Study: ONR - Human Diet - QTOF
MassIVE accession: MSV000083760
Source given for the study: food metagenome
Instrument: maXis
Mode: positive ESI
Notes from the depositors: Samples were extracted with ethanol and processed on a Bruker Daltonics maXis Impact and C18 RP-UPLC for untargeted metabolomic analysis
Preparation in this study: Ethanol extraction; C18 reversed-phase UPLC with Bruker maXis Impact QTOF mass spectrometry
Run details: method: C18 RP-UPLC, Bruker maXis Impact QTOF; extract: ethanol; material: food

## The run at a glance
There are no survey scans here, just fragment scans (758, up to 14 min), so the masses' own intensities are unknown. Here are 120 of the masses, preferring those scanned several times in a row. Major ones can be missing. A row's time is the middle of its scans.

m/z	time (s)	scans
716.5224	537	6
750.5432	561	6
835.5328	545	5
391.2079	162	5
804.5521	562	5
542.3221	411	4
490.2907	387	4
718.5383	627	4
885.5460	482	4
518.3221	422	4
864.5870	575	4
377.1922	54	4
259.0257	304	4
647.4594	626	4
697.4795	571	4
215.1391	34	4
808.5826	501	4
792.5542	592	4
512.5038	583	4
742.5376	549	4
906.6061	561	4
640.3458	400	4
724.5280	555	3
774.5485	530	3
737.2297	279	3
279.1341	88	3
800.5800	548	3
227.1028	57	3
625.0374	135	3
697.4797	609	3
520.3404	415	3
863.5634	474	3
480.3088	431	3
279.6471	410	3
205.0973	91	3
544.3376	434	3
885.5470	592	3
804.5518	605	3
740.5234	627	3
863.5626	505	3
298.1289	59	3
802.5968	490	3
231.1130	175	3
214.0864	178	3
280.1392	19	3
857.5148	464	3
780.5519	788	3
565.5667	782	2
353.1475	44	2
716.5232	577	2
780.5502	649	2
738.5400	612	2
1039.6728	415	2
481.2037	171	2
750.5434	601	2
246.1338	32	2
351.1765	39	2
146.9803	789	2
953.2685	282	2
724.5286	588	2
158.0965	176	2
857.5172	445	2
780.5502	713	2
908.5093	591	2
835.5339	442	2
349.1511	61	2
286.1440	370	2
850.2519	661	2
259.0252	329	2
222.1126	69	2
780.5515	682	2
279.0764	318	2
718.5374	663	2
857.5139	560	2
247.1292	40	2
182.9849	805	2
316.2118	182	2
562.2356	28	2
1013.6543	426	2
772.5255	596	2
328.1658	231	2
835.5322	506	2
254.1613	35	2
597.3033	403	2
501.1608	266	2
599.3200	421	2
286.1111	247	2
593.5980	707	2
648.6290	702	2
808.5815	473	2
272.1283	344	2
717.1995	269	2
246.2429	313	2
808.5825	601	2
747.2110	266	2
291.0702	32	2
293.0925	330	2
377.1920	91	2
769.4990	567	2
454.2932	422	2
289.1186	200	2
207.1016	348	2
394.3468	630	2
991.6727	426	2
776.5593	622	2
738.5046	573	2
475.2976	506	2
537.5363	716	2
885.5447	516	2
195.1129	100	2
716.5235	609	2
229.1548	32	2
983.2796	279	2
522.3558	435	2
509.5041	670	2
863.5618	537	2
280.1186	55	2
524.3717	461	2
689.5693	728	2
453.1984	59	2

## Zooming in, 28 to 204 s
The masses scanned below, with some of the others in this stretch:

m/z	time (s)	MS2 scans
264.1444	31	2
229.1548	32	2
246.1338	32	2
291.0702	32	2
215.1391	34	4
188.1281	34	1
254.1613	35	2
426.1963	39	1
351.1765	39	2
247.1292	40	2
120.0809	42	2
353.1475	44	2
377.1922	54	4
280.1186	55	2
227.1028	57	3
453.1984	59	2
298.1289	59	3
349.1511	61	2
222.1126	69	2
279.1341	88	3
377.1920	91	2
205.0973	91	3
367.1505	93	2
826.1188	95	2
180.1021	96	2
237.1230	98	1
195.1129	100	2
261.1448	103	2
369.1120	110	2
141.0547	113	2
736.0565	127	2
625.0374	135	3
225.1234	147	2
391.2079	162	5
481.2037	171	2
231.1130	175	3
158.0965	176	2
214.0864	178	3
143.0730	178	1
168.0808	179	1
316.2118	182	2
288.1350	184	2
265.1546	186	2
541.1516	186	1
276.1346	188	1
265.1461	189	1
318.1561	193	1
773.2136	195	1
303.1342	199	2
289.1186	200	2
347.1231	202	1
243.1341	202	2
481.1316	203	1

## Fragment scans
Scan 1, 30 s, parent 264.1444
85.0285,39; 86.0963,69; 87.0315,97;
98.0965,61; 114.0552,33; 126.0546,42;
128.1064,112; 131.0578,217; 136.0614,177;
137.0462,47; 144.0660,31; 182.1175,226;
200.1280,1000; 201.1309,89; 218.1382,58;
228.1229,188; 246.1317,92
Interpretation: C11H22NO6+; most likely C11H21NO6 as [M+H]+. No structure assigned. (p = 0.98). Likely class: Carboxylic acids and derivatives.
Fragment ions: 228.1229: C11H18NO4+; 218.1382: C10H20NO4+; 200.1280: C10H18NO3+; 182.1175: C10H16NO2+; 136.0614: C4H10NO4+; 128.1064: C7H14NO+; 126.0546: C6H8NO2+; 98.0965: C6H12N+; 86.0963: C5H12N+
Chance of each structure for C11H21NO6 [M+H]+: CC(C)CC(NCC(=O)C(O)C(O)CO)C(=O)O, p=19%; CC(C)CC(NCC1(O)OCC(O)C1O)C(=O)O (in silico), p=16%; something else, p=65%

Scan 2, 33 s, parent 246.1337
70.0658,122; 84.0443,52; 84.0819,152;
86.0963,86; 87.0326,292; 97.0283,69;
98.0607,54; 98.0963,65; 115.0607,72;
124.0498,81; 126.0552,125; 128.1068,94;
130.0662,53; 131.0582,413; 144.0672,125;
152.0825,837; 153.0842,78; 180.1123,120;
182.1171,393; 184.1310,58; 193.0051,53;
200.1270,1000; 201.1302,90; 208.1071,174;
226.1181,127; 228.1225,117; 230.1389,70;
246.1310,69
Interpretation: Elutes with scan 1, and together they fit one molecule, C11H21NO6, as [M+H]+ there and [M+H-H2O]+ here. The ion is then C11H20NO5+.
Fragment ions: 246.1310: C11H20NO5+ precursor; 228.1225: C11H18NO4+; 182.1171: C10H16NO2+; 152.0825: C9H12O2+•; 130.0662: C9H8N+; 128.1068: C7H14NO+; 126.0552: C6H8NO2+; 98.0963: C6H12N+; 98.0607: C5H8NO+; 97.0283: C5H5O2+; 86.0963: C5H12N+; 84.0443: C4H6NO+; 70.0658: C4H8N+

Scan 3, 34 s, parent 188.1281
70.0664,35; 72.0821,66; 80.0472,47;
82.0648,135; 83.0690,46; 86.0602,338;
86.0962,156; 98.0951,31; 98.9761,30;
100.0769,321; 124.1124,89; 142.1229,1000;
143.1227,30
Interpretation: C9H18NO3+; most likely C9H17NO3 as [M+H]+. No structure assigned. (p = 0.92). Likely class: Carboxylic acids and derivatives.
Fragment ions: 142.1229: C8H16NO+; 124.1124: C8H14N+; 86.0962: C5H12N+; 86.0602: C4H8NO+; 82.0648: C5H8N+
Chance of each structure for C9H17NO3 [M+H]+: 4-methyl-2-(propanoylamino)pentanoic acid, CCC(=O)NC(CC(C)C)C(=O)O, p=5%; 4-methyl-2-(2-oxopropylamino)pentanoic acid, CC(=O)CNC(CC(C)C)C(=O)O, p=5%; 3-methyl-2-(propanoylamino)pentanoic acid, CCC(=O)NC(C(=O)O)C(C)CC (in silico), p=4%; something else, p=86%

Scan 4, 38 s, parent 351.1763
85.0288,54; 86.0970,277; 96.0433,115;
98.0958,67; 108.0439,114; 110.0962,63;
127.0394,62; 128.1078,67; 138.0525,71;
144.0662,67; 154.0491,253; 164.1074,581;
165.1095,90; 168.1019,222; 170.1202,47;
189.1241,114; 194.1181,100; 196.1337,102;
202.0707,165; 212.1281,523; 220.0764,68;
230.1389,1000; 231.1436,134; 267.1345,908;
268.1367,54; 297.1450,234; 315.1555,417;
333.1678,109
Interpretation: C14H27N2O8+; most likely C14H26N2O8 as [M+H]+. No structure assigned. (p = 0.99). Likely class: Carboxylic acids and derivatives.
Fragment ions: 315.1555: C14H23N2O6+; 297.1450: C14H21N2O5+; 267.1345: C13H19N2O4+; 230.1389: C11H20NO4+; 212.1281: C11H18NO3+; 202.0707: C8H12NO5+; 196.1337: C11H18NO2+; 194.1181: C11H16NO2+; 189.1241: C8H17N2O3+; 168.1019: C9H14NO2+; 164.1074: C10H14NO+; 154.0491: C7H8NO3+; 144.0662: C6H10NO3+; 128.1078: C7H14NO+; 127.0394: C6H7O3+; 110.0962: C7H12N+; 108.0439: C6H6NO+; 98.0958: C6H12N+; 86.0970: C5H12N+; 85.0288: C4H5O2+
Chance of each structure for C14H26N2O8 [M+H]+: CC(C)CC(NCC(=O)C(O)C(O)C(O)CO)C(=O)NCC(=O)O (in silico), p=10%; CCC(C)C(NCC(=O)C(O)C(O)C(O)CO)C(=O)NCC(=O)O (in silico), p=4%; something else, p=86%

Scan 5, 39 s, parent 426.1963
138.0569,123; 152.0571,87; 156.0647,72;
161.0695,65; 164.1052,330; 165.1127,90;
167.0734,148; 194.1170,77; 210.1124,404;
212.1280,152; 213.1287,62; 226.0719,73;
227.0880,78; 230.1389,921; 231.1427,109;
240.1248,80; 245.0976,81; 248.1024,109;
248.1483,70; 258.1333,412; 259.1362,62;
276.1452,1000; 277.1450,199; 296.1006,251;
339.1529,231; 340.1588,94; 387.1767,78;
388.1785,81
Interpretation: C17H32NO11+; most likely C17H31NO11 as [M+H]+. No structure assigned. (p = 0.92).
Fragment ions: 276.1452: C12H22NO6+; 258.1333: C12H20NO5+; 230.1389: C11H20NO4+; 226.0719: C10H12NO5+; 212.1280: C11H18NO3+; 210.1124: C11H16NO3+; 194.1170: C11H16NO2+; 167.0734: C12H9N+•; 165.1127: C7H17O4+; 156.0647: C7H10NO3+

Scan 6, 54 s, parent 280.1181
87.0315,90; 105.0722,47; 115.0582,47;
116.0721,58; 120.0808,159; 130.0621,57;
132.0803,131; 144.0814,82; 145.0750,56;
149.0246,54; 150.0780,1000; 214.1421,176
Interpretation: The ion is C14H18NO5+. This ion alone may not settle the call. Some main peaks are unassigned, so the spectrum may be mixed.

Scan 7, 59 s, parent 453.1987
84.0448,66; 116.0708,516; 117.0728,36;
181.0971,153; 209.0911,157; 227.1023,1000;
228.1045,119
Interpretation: The ion is C20H29N4O8+. (p = 0.93).
Fragment ions: 227.1023: C10H15N2O4+; 181.0971: C9H13N2O2+; 116.0708: C5H10NO2+; 84.0448: C4H6NO+

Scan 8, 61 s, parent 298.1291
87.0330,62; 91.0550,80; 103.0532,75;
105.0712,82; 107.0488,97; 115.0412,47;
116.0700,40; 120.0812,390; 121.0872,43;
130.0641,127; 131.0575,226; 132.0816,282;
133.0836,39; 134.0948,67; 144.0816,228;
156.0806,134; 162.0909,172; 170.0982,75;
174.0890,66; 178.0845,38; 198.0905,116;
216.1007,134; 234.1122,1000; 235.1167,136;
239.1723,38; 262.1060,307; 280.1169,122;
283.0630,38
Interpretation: C14H20NO6+; most likely C14H19NO6 as [M+H]+. No structure assigned. (p = 0.98). Likely class: Carboxylic acids and derivatives.
Fragment ions: 234.1122: C13H16NO3+; 198.0905: C13H12NO+; 162.0909: C10H12NO+; 156.0806: C11H10N+; 144.0816: C10H10N+; 132.0816: C9H10N+; 120.0812: C8H10N+; 116.0700: C5H10NO2+; 107.0488: C7H7O+; 91.0550: C7H7+
Chance of each structure for C14H19NO6 [M+H]+: O=C(O)C(Cc1ccccc1)NCC1(O)OCC(O)C1O, p=28%; O=CC(NC(Cc1ccccc1)C(=O)O)C(O)C(O)CO (in silico), p=5%; O=C(O)C(Cc1ccccc1)N=CC(O)C(O)C(O)CO (in silico), p=3%; something else, p=64%

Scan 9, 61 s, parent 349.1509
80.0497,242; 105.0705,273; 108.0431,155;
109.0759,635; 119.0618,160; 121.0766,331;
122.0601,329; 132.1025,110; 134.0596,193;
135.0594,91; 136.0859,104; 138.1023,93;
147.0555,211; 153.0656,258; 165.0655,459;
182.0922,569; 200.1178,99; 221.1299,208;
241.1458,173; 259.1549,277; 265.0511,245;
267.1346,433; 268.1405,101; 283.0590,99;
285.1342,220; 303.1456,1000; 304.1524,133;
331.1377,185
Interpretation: C16H21N4O5+; most likely C16H20N4O5 as [M+H]+. No structure assigned. (p = 0.82).
Fragment ions: 304.1524: C15H20N4O3+•; 303.1456: C15H19N4O3+; 285.1342: C15H17N4O2+; 267.1346: C13H19N2O4+; 259.1549: C14H19N4O+; 241.1458: C14H17N4+; 200.1178: C12H14N3+; 182.0922: C8H12N3O2+; 165.0655: C8H9N2O2+; 153.0656: C7H9N2O2+; 147.0555: C8H7N2O+; 138.1023: C7H12N3+; 134.0596: C8H8NO+; 132.1025: C6H14NO2+; 122.0601: C7H8NO+; 121.0766: C7H9N2+; 109.0759: C6H9N2+; 108.0431: C4H4N4+•; 105.0705: C8H9+; 80.0497: C5H6N+

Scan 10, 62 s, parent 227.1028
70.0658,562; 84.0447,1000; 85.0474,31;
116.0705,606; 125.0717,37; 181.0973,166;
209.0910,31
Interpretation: [M+H]+ of PyroGlu-Pro (C10H14N2O4); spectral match. O=C1CCC(C(=O)N2CCCC2C(=O)O)N1. Compound class: Carboxylic acids and derivatives.
Fragment ions: 181.0973: C9H13N2O2+; 125.0717: C6H9N2O+; 116.0705: C5H10NO2+; 84.0447: C4H6NO+ (piece *C1CCC(=O)N1); 70.0658: C4H8N+ pyrrolinium (proline/pyrrolidine immonium)

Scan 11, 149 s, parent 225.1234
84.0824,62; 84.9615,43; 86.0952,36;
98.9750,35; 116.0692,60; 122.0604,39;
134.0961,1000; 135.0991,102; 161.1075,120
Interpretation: Best ion formula, uncertain: C11H17N2O3+. This spectrum alone may not be enough to confirm it. (p = 0.76).
Fragment ions: 161.1075: C10H13N2+; 134.0961: C9H12N+
Chance of each structure for C11H16N2O3 [M+H]+: 2-amino-6-(2-formylpyrrol-1-yl)hexanoic acid, NC(CCCCn1cccc1C=O)C(=O)O, p=38%; something else, p=62%

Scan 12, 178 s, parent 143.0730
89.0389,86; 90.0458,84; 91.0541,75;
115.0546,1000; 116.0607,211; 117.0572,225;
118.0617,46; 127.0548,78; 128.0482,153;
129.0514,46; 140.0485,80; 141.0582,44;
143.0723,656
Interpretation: Small ions: 127.0548 C10H7+, 115.0546 C9H7+, 89.0389 C7H5+. Formula: undetermined. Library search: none.

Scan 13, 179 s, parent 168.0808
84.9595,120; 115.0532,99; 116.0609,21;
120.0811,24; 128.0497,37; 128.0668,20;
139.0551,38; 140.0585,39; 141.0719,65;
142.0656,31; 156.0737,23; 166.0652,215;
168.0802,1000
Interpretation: The ion is C12H10N+. Possibly formed in the source.

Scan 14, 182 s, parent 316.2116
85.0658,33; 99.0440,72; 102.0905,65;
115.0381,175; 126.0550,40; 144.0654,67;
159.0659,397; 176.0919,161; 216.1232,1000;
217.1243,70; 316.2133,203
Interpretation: [M+H]+ of C16H29NO5; best candidate, uncertain: COC(=O)CCC(=O)OCCN1C(C)(C)CC(O)CC1(C)C. (p = 0.65).
Fragment ions: 316.2133: C16H30NO5+ precursor; 216.1232: C10H18NO4+; 176.0919: C7H14NO4+; 159.0659: C7H11O4+; 144.0654: C6H10NO3+; 126.0550: C6H8NO2+; 115.0381: C5H7O3+; 102.0905: C5H12NO+; 99.0440: C5H7O2+
Chance of each structure for C16H29NO5 [M+H]+: COC(=O)CCC(=O)OCCN1C(C)(C)CC(O)CC1(C)C, p=65%; C=C(CC(=O)OC)OOCCN1C(C)(C)CC(O)CC1(C)C, p=6%; COC(=O)CCC(=O)OCCN1C(C)(C)CCC(O)C1(C)C, p=3%; something else, p=26%

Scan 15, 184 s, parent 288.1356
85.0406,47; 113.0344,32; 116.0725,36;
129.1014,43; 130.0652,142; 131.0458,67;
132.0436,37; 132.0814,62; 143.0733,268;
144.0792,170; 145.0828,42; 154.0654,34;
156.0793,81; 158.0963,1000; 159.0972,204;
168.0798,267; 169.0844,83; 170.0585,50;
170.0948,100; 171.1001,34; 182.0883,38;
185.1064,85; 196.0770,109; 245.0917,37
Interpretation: Small ions: 158.0963 C11H12N+, 132.0814 C9H10N+, 130.0652 C9H8N+. Ranked ion formulas (unconfirmed): C14H23ClNO3+ 0.09. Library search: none.

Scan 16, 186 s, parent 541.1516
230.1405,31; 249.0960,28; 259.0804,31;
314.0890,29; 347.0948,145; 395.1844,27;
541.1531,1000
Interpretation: The ion is C22H30NaO14+. A better scan would help confirm this.

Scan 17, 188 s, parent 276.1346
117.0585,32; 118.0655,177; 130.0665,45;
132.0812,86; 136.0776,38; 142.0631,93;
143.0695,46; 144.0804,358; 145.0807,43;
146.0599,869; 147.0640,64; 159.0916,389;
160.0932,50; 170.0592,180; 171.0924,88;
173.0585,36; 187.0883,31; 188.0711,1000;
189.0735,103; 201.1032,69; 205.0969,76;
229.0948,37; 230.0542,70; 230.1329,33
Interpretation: [M+H]+ of C14H17N3O3; probably Alanyl-tryptophan, CC(N)C(=O)NC(Cc1c[nH]c2ccccc12)C(=O)O or a near isomer. (p = 0.71). Likely class: Carboxylic acids and derivatives.
Fragment ions: 205.0969: C11H13N2O2+; 201.1032: C12H13N2O+; 188.0711: C11H10NO2+; 171.0924: C11H11N2+; 170.0592: C11H8NO+; 159.0916: C10H11N2+; 146.0599: C9H8NO+; 144.0804: C10H10N+; 143.0695: C7H11O3+; 132.0812: C9H10N+; 118.0655: C8H8N+

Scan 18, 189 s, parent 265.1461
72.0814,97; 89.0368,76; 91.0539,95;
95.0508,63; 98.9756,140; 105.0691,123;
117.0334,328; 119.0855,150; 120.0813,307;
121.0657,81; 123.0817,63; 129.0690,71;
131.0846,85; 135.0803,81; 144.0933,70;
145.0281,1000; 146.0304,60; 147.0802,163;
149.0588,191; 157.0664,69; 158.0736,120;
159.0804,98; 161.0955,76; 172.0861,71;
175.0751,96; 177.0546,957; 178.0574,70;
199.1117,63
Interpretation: Small ions: 120.0813 C8H10N+, 119.0855 C9H11+, 91.0539 C7H7+. Formula: undetermined. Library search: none.

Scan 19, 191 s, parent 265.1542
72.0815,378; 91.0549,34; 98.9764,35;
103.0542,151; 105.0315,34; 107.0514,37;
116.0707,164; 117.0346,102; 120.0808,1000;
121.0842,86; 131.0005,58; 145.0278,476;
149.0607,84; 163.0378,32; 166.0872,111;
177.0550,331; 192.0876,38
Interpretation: [M+H]+ of C14H20N2O3; probably Phenylalanylvaline, CC(C)C(NC(=O)C(N)Cc1ccccc1)C(=O)O or a near isomer. (p = 0.78). Likely class: Carboxylic acids and derivatives.
Fragment ions: 177.0550: C10H9O3+; 166.0872: C9H12NO2+; 149.0607: C9H9O2+; 145.0278: C9H5O2+; 120.0808: C8H10N+; 116.0707: C5H10NO2+; 103.0542: C8H7+; 72.0815: C4H10N+
Chance of each structure for C14H20N2O3 [M+H]+: Phenylalanylvaline, CC(C)C(NC(=O)C(N)Cc1ccccc1)C(=O)O, p=48%; something else, p=52%

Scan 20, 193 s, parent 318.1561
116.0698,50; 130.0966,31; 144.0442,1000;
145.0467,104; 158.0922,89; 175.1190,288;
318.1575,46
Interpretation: [M+H]+ of C15H19N5O3; best candidate, uncertain: N-(1H-indolyl-3-carbonyl)-arginine (2), N=C(N)NCCCC(NC(=O)c1c[nH]c2ccccc12)C(=O)O. (p = 0.55). Likely class: Carboxylic acids and derivatives.
Fragment ions: 318.1575: C15H20N5O3+ precursor; 175.1190: C6H15N4O2+; 158.0922: C6H12N3O2+; 144.0442: C9H6NO+; 116.0698: C5H10NO2+
Chance of each structure for C15H19N5O3 [M+H]+: N-(1H-indolyl-3-carbonyl)-arginine (2), N=C(N)NCCCC(NC(=O)c1c[nH]c2ccccc12)C(=O)O, p=55%; something else, p=45%

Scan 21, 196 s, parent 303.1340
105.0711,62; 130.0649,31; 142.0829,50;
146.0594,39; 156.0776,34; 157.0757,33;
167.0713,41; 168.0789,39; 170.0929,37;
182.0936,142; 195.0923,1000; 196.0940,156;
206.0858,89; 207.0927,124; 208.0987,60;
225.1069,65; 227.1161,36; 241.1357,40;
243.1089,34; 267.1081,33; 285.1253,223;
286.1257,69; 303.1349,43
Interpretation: C16H19N2O4+; most likely C16H18N2O4 as [M+H]+. No structure assigned. A better scan would help confirm this. (p = 0.87).
Fragment ions: 303.1349: C16H19N2O4+ precursor; 207.0927: C14H11N2+; 195.0923: C13H11N2+; 182.0936: C10H14O3+•; 167.0713: C9H11O3+

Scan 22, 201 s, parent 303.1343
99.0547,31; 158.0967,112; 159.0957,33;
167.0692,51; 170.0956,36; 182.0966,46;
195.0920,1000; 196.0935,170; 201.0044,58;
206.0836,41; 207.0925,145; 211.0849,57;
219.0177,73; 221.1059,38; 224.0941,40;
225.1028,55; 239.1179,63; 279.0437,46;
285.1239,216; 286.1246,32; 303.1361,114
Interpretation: [M+H]+ of C16H18N2O4; best candidate, uncertain: Aspergillspin B, OCC(O)C(O)CC(O)c1nccc2c1[nH]c1ccccc12. (p = 0.58). Likely class: Harmala alkaloids.
Fragment ions: 303.1361: C16H19N2O4+ precursor; 285.1239: C16H17N2O3+; 239.1179: C15H15N2O+; 225.1028: C14H13N2O+; 207.0925: C14H11N2+; 195.0920: C13H11N2+; 182.0966: C13H12N+; 158.0967: C11H12N+
Chance of each structure for C16H18N2O4 [M+H]+: Aspergillspin B, OCC(O)C(O)CC(O)c1nccc2c1[nH]c1ccccc12, p=58%; something else, p=42%

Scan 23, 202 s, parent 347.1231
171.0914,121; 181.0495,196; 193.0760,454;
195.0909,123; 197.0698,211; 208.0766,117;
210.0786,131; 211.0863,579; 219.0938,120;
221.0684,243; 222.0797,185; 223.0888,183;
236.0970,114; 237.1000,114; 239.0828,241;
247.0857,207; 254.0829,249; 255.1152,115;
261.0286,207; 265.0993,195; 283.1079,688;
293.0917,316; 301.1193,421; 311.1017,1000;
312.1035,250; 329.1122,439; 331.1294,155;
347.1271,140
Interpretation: C17H19N2O6+; most likely C17H18N2O6 as [M+H]+. No structure assigned.

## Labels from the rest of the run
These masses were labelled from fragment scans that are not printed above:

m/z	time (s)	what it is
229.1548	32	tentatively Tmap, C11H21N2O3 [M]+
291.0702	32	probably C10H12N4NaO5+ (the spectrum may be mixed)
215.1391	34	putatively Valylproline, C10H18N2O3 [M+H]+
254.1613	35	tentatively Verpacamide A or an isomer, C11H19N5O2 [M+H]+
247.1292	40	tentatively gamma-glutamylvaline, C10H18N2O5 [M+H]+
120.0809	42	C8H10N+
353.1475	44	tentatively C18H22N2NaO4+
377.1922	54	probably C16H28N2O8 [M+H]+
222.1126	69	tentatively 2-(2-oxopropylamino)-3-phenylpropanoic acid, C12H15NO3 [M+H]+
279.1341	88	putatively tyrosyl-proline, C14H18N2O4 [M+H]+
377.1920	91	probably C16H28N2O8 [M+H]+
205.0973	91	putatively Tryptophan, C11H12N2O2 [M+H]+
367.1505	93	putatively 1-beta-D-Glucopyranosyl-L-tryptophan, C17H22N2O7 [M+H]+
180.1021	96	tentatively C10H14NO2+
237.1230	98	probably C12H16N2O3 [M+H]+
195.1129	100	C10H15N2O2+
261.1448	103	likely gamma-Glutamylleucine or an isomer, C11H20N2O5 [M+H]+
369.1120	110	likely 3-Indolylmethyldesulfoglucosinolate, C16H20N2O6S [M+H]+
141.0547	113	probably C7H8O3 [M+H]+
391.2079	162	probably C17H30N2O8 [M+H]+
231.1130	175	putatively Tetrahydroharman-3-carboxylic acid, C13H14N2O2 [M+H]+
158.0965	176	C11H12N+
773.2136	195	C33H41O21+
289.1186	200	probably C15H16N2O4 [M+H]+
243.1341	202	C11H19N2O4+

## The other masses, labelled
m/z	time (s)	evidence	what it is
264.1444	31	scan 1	probably C11H21NO6 [M+H]+
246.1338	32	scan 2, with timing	probably [M+H-H2O]+ of the molecule that gives 264.1444 (C11H21NO6)
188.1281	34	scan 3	probably C9H17NO3 [M+H]+
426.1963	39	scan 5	probably C17H31NO11 [M+H]+
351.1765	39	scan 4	probably C14H26N2O8 [M+H]+
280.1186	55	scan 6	probably C14H18NO5+ (the spectrum may be mixed)
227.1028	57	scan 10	putatively PyroGlu-Pro, C10H14N2O4 [M+H]+
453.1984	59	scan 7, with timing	probably [2M+H]+ of the molecule that gives 227.1028 (putatively PyroGlu-Pro)
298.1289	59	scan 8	probably C14H19NO6 [M+H]+
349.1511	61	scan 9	probably C16H20N4O5 [M+H]+
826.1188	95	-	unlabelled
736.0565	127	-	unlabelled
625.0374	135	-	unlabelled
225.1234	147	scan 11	tentatively C11H17N2O3+
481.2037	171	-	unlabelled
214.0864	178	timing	probably [M+H-NH3]+ of the molecule that gives 231.1130 (putatively Tetrahydroharman-3-carboxylic acid)
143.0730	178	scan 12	unlabelled
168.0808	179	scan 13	probably C12H10N+
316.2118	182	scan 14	tentatively COC(=O)CCC(=O)OCCN1C(C)(C)CC(O)CC1(C)C, C16H29NO5 [M+H]+, usually a lab contaminant
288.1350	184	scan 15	unlabelled
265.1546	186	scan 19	likely Phenylalanylvaline or an isomer, C14H20N2O3 [M+H]+
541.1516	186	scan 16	probably C22H30NaO14+
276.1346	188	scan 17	likely Alanyl-tryptophan or an isomer, C14H17N3O3 [M+H]+
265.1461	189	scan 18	unlabelled
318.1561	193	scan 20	tentatively N-(1H-indolyl-3-carbonyl)-arginine (2), C15H19N5O3 [M+H]+
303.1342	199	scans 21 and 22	tentatively Aspergillspin B, C16H18N2O4 [M+H]+
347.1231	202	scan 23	probably C17H18N2O6 [M+H]+
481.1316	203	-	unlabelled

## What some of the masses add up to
- At 31 s, 2 masses probably come from one molecule, C11H21NO6: 264.1444 [M+H]+ and 246.1338 [M+H-H2O]+.
- At 57 s, 2 masses probably come from one molecule, putatively PyroGlu-Pro (C10H14N2O4): 227.1028 [M+H]+ and 453.1984 [2M+H]+.
- At 175 s, 2 masses probably come from one molecule, putatively Tetrahydroharman-3-carboxylic acid (C13H14N2O2): 231.1130 [M+H]+ and 214.0864 [M+H-NH3]+.